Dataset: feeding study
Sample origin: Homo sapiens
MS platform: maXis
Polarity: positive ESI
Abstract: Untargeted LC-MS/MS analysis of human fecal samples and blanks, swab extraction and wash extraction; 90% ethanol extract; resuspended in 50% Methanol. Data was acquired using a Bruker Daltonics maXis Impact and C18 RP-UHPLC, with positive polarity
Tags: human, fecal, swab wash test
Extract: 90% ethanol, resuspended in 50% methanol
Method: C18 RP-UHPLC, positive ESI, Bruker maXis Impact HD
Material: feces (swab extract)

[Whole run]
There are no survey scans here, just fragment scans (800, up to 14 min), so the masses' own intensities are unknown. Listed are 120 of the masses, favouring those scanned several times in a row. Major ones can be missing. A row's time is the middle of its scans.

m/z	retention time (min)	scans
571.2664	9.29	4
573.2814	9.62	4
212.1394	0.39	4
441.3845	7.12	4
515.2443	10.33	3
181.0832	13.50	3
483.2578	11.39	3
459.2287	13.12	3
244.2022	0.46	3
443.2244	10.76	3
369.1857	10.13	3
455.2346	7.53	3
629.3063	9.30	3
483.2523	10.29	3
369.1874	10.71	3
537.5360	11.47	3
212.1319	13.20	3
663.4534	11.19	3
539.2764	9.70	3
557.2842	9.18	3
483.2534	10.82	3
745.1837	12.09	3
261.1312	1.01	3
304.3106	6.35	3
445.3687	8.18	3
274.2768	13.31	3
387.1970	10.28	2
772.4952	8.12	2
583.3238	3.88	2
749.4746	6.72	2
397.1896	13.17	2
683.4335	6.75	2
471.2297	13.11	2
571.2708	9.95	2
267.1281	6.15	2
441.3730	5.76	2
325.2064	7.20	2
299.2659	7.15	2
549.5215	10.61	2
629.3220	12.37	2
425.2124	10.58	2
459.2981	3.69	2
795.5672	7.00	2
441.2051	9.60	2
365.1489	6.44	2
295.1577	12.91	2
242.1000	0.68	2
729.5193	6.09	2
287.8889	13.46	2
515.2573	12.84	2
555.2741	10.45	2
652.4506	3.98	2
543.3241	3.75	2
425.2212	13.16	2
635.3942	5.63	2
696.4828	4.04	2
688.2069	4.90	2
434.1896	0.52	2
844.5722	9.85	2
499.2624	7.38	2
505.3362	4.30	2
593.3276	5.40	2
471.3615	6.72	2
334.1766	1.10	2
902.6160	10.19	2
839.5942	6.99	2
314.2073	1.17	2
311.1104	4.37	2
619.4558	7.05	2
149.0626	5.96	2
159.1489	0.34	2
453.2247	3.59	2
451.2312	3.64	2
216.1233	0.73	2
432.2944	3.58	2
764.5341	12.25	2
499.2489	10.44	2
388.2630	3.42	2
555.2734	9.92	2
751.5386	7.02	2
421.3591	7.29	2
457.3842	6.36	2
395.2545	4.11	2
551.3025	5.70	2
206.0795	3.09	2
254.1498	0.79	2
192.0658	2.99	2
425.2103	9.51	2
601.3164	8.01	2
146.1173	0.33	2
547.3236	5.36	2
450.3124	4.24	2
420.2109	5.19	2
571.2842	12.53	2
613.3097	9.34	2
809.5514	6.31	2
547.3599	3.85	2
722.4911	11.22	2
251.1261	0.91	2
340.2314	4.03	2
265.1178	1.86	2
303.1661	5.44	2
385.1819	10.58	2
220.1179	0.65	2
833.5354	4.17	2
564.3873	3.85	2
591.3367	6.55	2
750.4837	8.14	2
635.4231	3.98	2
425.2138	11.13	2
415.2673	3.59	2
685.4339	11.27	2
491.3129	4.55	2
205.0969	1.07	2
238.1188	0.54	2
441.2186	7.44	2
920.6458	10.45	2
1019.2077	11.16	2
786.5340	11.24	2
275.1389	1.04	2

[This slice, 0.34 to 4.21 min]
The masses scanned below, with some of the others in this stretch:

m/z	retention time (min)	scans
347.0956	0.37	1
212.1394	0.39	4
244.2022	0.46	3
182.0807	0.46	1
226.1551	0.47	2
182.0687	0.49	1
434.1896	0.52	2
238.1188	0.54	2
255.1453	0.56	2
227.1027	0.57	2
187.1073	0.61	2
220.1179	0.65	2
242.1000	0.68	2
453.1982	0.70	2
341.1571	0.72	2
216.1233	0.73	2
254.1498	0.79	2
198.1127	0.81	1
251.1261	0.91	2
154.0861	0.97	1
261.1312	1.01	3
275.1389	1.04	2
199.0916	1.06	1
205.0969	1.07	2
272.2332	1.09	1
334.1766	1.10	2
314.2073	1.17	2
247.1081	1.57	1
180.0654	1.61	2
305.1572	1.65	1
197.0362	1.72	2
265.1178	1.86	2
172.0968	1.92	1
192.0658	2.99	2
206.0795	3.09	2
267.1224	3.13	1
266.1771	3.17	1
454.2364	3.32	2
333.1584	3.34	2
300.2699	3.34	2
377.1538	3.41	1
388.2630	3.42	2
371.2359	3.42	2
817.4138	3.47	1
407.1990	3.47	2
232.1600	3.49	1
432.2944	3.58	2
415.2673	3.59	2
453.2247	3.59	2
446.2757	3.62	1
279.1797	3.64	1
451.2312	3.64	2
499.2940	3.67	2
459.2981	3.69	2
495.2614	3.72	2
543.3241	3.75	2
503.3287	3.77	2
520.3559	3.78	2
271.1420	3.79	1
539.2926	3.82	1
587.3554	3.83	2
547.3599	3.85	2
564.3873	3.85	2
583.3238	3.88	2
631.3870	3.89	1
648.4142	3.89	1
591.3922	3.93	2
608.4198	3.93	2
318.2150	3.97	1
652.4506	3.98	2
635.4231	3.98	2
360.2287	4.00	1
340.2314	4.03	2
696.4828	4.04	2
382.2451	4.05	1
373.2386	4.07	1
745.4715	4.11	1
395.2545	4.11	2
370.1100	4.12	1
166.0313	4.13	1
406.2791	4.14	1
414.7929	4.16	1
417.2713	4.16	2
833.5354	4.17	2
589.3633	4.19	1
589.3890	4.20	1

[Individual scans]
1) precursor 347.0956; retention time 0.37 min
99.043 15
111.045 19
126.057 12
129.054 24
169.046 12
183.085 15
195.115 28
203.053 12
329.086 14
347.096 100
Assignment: Losses from the precursor: H2O to 329.086. Low-mass fragments fit 111.045 C6H7O2+.

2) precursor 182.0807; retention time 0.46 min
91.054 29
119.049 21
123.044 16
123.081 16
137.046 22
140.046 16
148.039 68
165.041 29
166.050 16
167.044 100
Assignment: Ion C9H12NO3+, likely [M+H]+ of C9H11NO3; structure open. This scan alone may not settle the call. Confidence 0.90.
Peak formulas, by exact mass: 91.054 = C7H7+ (loss of C2H5NO3); 119.049 = C8H7O+ (loss of CH5NO2); 123.044 = C7H7O2+ (loss of C2H5NO); 148.039 = C8H6NO2+; 166.050 = C8H8NO3+ (loss of CH4)

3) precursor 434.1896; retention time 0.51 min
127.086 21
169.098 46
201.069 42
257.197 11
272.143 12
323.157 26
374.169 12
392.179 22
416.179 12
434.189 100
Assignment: Ion C17H32N5O4S2+, likely [M+H]+ of C17H31N5O4S2; structure open. Confidence 0.84. Likely class: Carboxylic acids and derivatives.
Peak formulas, by exact mass: 127.086 = C6H11N2O+; 169.098 = C8H13N2O2+; 257.197 = C12H25N4O2+ (loss of C5H7NO2S2); 272.143 = C12H22N3O2S+ (loss of C5H10N2O2S); 323.157 = C12H27N4O2S2+ (loss of C5H5NO2); 374.169 = C15H28N5O2S2+ (loss of C2H4O2); 392.179 = C15H30N5O3S2+ (loss of C2H2O); 416.179 = C17H30N5O3S2+ (loss of H2O); 434.189 = C17H32N5O4S2+ precursor

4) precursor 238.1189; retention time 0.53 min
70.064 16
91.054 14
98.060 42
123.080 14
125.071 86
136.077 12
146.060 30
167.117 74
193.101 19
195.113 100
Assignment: Best ion formula, uncertain: C11H16N3O3+. Confidence 0.68.
Peak formulas, by exact mass: 70.064 = C4H8N+ (loss of C7H8N2O3); 91.054 = C7H7+ (loss of C4H9N3O3); 98.060 = C5H8NO+ (loss of C6H8N2O2); 125.071 = C6H9N2O+ (loss of C5H7NO2); 146.060 = C9H8NO+ (loss of C2H8N2O2); 167.117 = C9H15N2O+ (loss of C2HNO2); 195.113 = C10H15N2O2+ (loss of HNCO)

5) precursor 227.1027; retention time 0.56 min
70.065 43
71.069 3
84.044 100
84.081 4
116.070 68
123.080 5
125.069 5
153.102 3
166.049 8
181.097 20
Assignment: PyroGlu-Pro, C10H14N2O4, [M+H]+, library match (level 2). SMILES O=C1CCC(C(=O)N2CCCC2C(=O)O)N1. Class: Organic acids and derivatives / Carboxylic acids and derivatives.
Peak formulas, by exact mass: 70.065 = C4H8N+ pyrrolinium (proline/pyrrolidine immonium); 84.044 = C4H6NO+ (loss of C6H9NO3); 84.081 = C5H10N+ (loss of C5H5NO4); 116.070 = C5H10NO2+ (loss of C5H5NO2); 181.097 = C9H13N2O2+ (loss of CH2O2)

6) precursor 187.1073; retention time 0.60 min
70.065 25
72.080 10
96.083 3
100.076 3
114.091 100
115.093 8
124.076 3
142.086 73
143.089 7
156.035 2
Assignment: Ion C8H15N2O3+, likely [M+H]+ of C8H14N2O3; structure open. Confidence 0.94. Likely class: Carboxylic acids and derivatives.
Peak formulas, by exact mass: 70.065 = C4H8N+ (loss of C4H7NO3); 72.080 = C4H10N+ (loss of C4H5NO3); 114.091 = C6H12NO+ (loss of C2H3NO2); 142.086 = C7H12NO2+ (loss of CH3NO)

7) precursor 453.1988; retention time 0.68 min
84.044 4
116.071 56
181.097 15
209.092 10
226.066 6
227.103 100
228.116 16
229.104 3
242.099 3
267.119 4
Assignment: Composition C20H29N4O8+; not identified further. Confidence 0.93.
Peak formulas, by exact mass: 84.044 = C4H6NO+; 116.071 = C5H10NO2+; 181.097 = C9H13N2O2+; 209.092 = C10H13N2O3+; 227.103 = C10H15N2O4+; 228.116 = C6H18N3O6+

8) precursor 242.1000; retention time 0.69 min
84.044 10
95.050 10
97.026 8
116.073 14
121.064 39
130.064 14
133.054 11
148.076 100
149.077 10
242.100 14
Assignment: [M+Na]+ of C9H17NO5, probably pantothenic acid, CC(C)(CO)C(O)C(=O)NCCC(=O)O. Confidence 0.88. Likely class: Organooxygen compounds. Another ion of the same compound would help confirm this.
Peak formulas, by exact mass: 84.044 = C4H6NO+ (loss of C5H11NaO4); 95.050 = C6H7O+; 97.026 = C3H6NaO2+ (loss of C6H11NO3); 121.064 = C8H9O+; 148.076 = C9H10NO+; 242.100 = C9H17NNaO5+ precursor

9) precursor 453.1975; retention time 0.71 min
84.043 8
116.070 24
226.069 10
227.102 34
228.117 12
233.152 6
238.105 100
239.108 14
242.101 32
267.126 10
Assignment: Composition C20H29N4O8+; not identified further. This scan alone may not settle the call. Confidence 0.91.
Peak formulas, by exact mass: 84.043 = C4H6NO+; 116.070 = C5H10NO2+; 226.069 = C10H12NO5+; 227.102 = C10H15N2O4+; 228.117 = C6H18N3O6+; 233.152 = C15H21O2+; 242.101 = C11H16NO5+

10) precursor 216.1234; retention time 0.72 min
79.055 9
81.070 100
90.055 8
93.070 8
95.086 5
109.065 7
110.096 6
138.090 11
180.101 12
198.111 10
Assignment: Ion C10H18NO4+, likely [M+H]+ of C10H17NO4; structure open. Confidence 0.96.
Peak formulas, by exact mass: 79.055 = C6H7+ (loss of C4H11NO4); 81.070 = C6H9+ (loss of C4H9NO4); 90.055 = C3H8NO2+ (loss of C7H10O2); 93.070 = C7H9+ (loss of C3H9NO4); 95.086 = C7H11+ (loss of C3H7NO4); 109.065 = C7H9O+ (loss of C3H9NO3); 110.096 = C7H12N+ (loss of C3H6O4); 138.090 = C8H12NO+ (loss of C2H6O3); 180.101 = C10H14NO2+ (loss of 2 H2O); 198.111 = C10H16NO3+ (loss of H2O)

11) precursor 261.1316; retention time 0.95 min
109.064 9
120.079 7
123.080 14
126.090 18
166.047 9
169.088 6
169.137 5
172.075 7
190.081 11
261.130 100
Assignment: No annotation.

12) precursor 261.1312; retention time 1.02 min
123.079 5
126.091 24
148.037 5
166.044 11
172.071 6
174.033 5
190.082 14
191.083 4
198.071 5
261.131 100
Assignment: Best ion formula, uncertain: C10H22NaO6+. Another ion of the same compound would help confirm this.

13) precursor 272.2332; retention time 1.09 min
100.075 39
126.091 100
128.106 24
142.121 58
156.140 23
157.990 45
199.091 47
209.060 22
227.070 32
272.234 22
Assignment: No confident match or formula.

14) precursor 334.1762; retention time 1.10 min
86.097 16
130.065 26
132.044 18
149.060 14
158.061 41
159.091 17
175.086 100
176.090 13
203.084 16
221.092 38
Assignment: Ion C17H24N3O4+, likely [M+H]+ of C17H23N3O4; structure open. Confidence 0.79. Likely class: Carboxylic acids and derivatives.
Candidates for C17H23N3O4 [M+H]+, with the chance of each: CC(C)CC(NC(=O)C(N)CC1C(=O)Nc2ccccc21)C(=O)O (0.11); CC(C)CC(N)C(=O)NC(CC1C(=O)Nc2ccccc21)C(=O)O (in silico) (0.04); none of these (0.85)
Peak formulas, by exact mass: 86.097 = C5H12N+; 130.065 = C9H8N+; 132.044 = C8H6NO+; 149.060 = C9H9O2+ (loss of C8H15N3O2); 158.061 = C10H8NO+ (loss of C7H16N2O3); 159.091 = C10H11N2+ (loss of C7H13NO4); 175.086 = C10H11N2O+ (loss of C7H13NO3); 203.084 = C16H11+; 221.092 = C11H13N2O3+ (loss of C6H11NO)

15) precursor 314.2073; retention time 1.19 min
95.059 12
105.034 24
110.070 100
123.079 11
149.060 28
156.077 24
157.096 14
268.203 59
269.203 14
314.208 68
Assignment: Best ion formula, uncertain: C15H28N3O4+. Confidence 0.50.
Peak formulas, by exact mass: 95.059 = C5H7N2+; 105.034 = C7H5O+; 110.070 = C5H8N3+; 149.060 = C9H9O2+; 156.077 = C6H10N3O2+ (loss of C9H18O2); 157.096 = C7H13N2O2+ (loss of C8H15NO2); 268.203 = C14H26N3O2+ (loss of CH2O2); 314.208 = C15H28N3O4+ precursor

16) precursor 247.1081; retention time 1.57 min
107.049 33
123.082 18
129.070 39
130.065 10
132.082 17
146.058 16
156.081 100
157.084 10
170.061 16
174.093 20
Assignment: Ion C13H15N2O3+, likely [M+H]+ of C13H14N2O3; structure open. Confidence 0.93.
Candidates for C13H14N2O3 [M+H]+, with the chance of each: O=C(O)C1Cc2c([nH]c3ccccc23)C(CO)N1 (0.38); 3-(2-acetyl-1H-indol-3-yl)-2-aminopropanoic acid, CC(=O)c1[nH]c2ccccc2c1CC(N)C(=O)O (0.04); 3-(3-acetylindol-3-yl)-2-aminopropanoic acid, CC(=O)C1(CC(N)C(=O)O)C=Nc2ccccc21 (0.03); none of these (0.55)
Peak formulas, by exact mass: 107.049 = C7H7O+ (loss of C6H8N2O2); 129.070 = C10H9+ (loss of C3H6N2O3); 130.065 = C9H8N+ (loss of C4H7NO3); 146.058 = C9H8NO+ (loss of C4H7NO2); 156.081 = C11H10N+ (loss of C2H5NO3); 170.061 = C11H8NO+ (loss of C2H7NO2)

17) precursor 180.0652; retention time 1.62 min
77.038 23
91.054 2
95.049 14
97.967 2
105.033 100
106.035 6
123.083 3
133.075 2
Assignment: Composition C9H10NO3+; not identified further. Confidence 1.00. Likely class: Benzene and substituted derivatives.
Peak formulas, by exact mass: 77.038 = C6H5+ (loss of C3H5NO3); 95.049 = C6H7O+ (loss of C3H3NO2); 105.033 = C7H5O+ (loss of C2H5NO2)

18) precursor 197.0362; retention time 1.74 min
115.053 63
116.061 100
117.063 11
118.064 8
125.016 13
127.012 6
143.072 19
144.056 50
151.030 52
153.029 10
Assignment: Ion C10H10ClO2+, likely [M+H]+ of C10H9ClO2; structure open. Confidence 0.98.
Peak formulas, by exact mass: 115.053 = C9H7+ (loss of CH3ClO2); 125.016 = C7H6Cl+ (loss of C3H4O2); 151.030 = C9H8Cl+ (loss of CH2O2)

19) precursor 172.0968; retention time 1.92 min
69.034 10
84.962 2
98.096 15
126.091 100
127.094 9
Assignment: Ion C8H14NO3+, likely [M+H]+ of C8H13NO3; structure open. Confidence 0.96. Likely class: Carboxylic acids and derivatives.
Peak formulas, by exact mass: 69.034 = C4H5O+ (loss of C4H9NO2); 98.096 = C6H12N+ (loss of C2H2O3); 126.091 = C7H12NO+ (loss of CH2O2)

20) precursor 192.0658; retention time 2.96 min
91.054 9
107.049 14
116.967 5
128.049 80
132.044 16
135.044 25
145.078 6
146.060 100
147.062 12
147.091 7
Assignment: [M+H]+ of C10H9NO3, probably (2-oxo-2,3-dihydro-1H-indol-3-yl)acetic acid, O=C(O)CC1C(O)=Nc2ccccc21. Confidence 0.85. Likely class: Indoles and derivatives.
Candidates for C10H9NO3 [M+H]+, with the chance of each: (2-oxo-2,3-dihydro-1H-indol-3-yl)acetic acid, O=C(O)CC1C(O)=Nc2ccccc21 (0.85); none of these (0.15)
Peak formulas, by exact mass: 91.054 = C7H7+ benzyl/tropylium; 107.049 = C7H7O+ (loss of C3H3NO2); 128.049 = C9H6N+ (loss of CH2O2 + H2O); 132.044 = C8H6NO+ (loss of C2H4O2); 135.044 = C8H7O2+ (loss of C2H3NO); 146.060 = C9H8NO+ (loss of CH2O2)

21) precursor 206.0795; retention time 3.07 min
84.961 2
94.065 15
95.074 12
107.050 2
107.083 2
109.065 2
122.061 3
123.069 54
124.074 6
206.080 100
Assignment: Best ion formula, uncertain: C9H13NNaO3+. Another ion of the same compound would help confirm this. Confidence 0.57.
Peak formulas, by exact mass: 94.065 = C6H8N+ (loss of C3H5NaO3); 122.061 = C7H8NO+ (loss of C2H5NaO2); 206.080 = C9H13NNaO3+ precursor

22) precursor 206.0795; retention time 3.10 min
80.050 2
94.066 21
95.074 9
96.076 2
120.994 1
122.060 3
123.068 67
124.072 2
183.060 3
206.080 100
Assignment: Ion C9H13NNaO3+, likely [M+Na]+ of C9H13NO3; structure open. Another ion of the same compound would help confirm this. Confidence 0.73.
Peak formulas, by exact mass: 94.066 = C6H8N+ (loss of C3H5NaO3); 122.060 = C7H8NO+ (loss of C2H5NaO2); 206.080 = C9H13NNaO3+ precursor

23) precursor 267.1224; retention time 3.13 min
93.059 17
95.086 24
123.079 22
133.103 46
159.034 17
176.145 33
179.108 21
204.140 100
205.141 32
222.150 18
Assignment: Best ion formula, uncertain: C14H19O5+. The call may need more than this one scan.

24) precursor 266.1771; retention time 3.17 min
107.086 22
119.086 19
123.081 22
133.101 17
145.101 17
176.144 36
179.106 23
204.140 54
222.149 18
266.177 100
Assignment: Best ion formula, uncertain: C15H24NO3+. The call may need more than this one scan. Confidence 0.58.
Peak formulas, by exact mass: 107.086 = C8H11+ (loss of C7H13NO3); 119.086 = C9H11+ (loss of C6H13NO3); 133.101 = C10H13+ (loss of C5H11NO3); 145.101 = C11H13+ (loss of C4H11NO3); 176.144 = C12H18N+ (loss of C3H6O3); 179.106 = C11H15O2+ (loss of C4H9NO); 222.149 = C13H20NO2+ (loss of C2H4O); 266.177 = C15H24NO3+ precursor

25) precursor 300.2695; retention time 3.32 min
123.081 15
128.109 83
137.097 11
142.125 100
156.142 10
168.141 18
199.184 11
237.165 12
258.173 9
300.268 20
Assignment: Unassigned.

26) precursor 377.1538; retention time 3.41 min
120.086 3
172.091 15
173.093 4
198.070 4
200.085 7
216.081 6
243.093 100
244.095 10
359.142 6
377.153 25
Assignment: Best ion formula, uncertain: C18H26NaO7+. The call may need more than this one scan. Much of the strong signal is not assigned to this ion.

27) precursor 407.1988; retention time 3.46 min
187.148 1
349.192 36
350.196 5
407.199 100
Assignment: Candidate ion formulas, none certain: C24H27N2O4+, score 0.08.

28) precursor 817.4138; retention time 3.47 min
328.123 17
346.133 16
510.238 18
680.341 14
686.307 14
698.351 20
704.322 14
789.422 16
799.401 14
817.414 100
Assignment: Losses from the precursor: H2O to 799.401, CO to 789.422.

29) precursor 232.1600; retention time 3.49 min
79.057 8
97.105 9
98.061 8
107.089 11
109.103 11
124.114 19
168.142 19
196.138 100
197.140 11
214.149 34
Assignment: Losses from the precursor: H2O to 214.149, 2 H2O to 196.138, CH2O2 + H2O to 168.142.

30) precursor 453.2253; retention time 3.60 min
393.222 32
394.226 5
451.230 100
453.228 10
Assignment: Best ion formula, uncertain: C19H37N2O8S+. This scan alone may not settle the call. Much of the strong signal is not assigned to this ion.

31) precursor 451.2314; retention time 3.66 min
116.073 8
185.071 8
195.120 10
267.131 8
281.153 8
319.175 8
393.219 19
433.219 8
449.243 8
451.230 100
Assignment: Losses from the precursor: H2O to 433.219. Candidate ion formulas, none certain: C23H30F3N4O2+, score 0.11.

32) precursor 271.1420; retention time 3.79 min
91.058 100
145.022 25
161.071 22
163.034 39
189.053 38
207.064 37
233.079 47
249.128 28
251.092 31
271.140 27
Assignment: Composition C14H20N2NaO2+; not identified further. Another ion of the same compound would help confirm this. Much of the strong signal is not assigned to this ion.

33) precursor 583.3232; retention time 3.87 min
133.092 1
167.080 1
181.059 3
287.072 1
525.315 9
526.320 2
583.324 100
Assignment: Best ion formula, uncertain: C32H48NaO8+. Confidence 0.79.
Candidates for C32H48O8 [M+Na]+, with the chance of each: COC(=O)C12CCC(C)(C(=O)O)CC1C1=CCC3C4(C)CC(O)C(O)C(C)(C(=O)OC)C4CCC3(C)C1(C)CC2 (0.11); none of these (0.89)

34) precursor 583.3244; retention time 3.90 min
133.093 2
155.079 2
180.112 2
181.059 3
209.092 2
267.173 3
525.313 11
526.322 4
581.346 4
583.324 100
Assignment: Best ion formula, uncertain: C32H48NaO8+. This scan alone may not settle the call. Confidence 0.78.
Peak formulas, by exact mass: 209.092 = C13H14NaO+; 525.313 = C30H46NaO6+ (loss of C2H2O2); 583.324 = C32H48NaO8+ precursor

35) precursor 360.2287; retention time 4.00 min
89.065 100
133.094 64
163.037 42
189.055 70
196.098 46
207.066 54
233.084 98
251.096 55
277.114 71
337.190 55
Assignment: Best ion formula, uncertain: C20H30N3O3+. This scan alone may not settle the call. Much of the strong signal is not assigned to this ion.

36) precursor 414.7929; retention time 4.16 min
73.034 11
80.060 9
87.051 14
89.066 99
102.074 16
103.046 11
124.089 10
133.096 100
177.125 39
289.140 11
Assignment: Low-mass fragments fit 133.096 C5H13N2O2+.

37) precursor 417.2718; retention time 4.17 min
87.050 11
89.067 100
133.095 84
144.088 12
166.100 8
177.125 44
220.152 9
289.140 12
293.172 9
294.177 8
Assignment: Low-mass fragments fit 133.095 C5H13N2O2+.

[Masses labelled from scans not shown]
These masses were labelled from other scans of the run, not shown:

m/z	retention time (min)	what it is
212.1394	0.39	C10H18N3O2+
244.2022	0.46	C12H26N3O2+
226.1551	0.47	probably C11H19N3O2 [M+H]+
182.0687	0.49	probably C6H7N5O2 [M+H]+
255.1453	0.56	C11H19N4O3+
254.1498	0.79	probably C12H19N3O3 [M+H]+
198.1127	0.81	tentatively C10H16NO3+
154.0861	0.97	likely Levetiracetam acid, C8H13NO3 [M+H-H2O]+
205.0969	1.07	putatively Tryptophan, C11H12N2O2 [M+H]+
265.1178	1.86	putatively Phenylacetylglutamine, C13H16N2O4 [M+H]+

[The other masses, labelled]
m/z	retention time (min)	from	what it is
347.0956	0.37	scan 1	no label
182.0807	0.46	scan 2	probably C9H11NO3 [M+H]+
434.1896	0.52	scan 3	probably C17H31N5O4S2 [M+H]+
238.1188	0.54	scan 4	tentatively C11H16N3O3+
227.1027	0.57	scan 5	putatively PyroGlu-Pro, C10H14N2O4 [M+H]+
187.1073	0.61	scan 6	probably C8H14N2O3 [M+H]+
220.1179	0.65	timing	probably [M+H]+ of the molecule that gives 242.1000 (likely pantothenic acid)
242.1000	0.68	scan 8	likely pantothenic acid, C9H17NO5 [M+Na]+
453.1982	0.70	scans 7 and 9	C20H29N4O8+
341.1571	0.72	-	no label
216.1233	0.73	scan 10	probably C10H17NO4 [M+H]+
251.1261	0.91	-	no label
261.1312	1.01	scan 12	tentatively C10H22NaO6+
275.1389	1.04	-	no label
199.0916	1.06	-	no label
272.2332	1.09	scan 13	no label
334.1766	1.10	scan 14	probably C17H23N3O4 [M+H]+
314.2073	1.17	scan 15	tentatively C15H28N3O4+
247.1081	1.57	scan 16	probably C13H14N2O3 [M+H]+
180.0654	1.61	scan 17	C9H10NO3+
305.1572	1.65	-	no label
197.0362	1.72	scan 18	probably C10H9ClO2 [M+H]+
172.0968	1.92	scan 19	probably C8H13NO3 [M+H]+
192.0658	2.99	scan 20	likely (2-oxo-2,3-dihydro-1H-indol-3-yl)acetic acid, C10H9NO3 [M+H]+
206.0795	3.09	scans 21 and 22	probably C9H13NO3 [M+Na]+
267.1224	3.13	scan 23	tentatively C14H19O5+
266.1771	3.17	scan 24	tentatively C15H24NO3+
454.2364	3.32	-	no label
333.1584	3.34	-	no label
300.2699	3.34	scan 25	no label
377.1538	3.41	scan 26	tentatively C18H26NaO7+ (the spectrum may be mixed)
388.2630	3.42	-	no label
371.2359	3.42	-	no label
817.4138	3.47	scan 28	no label
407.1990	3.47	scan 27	no label
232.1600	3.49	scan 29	no label
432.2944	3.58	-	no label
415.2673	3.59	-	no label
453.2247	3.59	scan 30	tentatively C19H37N2O8S+ (the spectrum may be mixed)
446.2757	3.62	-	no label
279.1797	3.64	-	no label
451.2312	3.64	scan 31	no label
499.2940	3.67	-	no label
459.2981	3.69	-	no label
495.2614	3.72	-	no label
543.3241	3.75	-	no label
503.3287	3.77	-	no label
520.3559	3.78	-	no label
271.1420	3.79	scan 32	probably C14H20N2NaO2+ (the spectrum may be mixed)
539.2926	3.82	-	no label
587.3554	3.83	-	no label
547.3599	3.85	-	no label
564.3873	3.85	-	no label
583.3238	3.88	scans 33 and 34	tentatively C32H48NaO8+
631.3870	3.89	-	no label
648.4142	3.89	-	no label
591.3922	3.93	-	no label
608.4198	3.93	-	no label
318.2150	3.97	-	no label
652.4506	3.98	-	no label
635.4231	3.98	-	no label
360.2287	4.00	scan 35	tentatively C20H30N3O3+ (the spectrum may be mixed)
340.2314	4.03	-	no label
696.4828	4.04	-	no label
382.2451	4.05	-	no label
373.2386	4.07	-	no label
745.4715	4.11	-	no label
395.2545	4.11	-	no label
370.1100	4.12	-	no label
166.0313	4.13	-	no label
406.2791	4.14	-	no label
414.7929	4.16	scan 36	no label
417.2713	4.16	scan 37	no label
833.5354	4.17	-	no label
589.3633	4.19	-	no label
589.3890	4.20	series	probably a PEG-type polymer or detergent, in a series 44.026 Da apart in neutral mass

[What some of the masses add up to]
- At 0.68 min, 2 masses probably come from one molecule, likely pantothenic acid (C9H17NO5): 242.1000 [M+Na]+ and 220.1179 [M+H]+.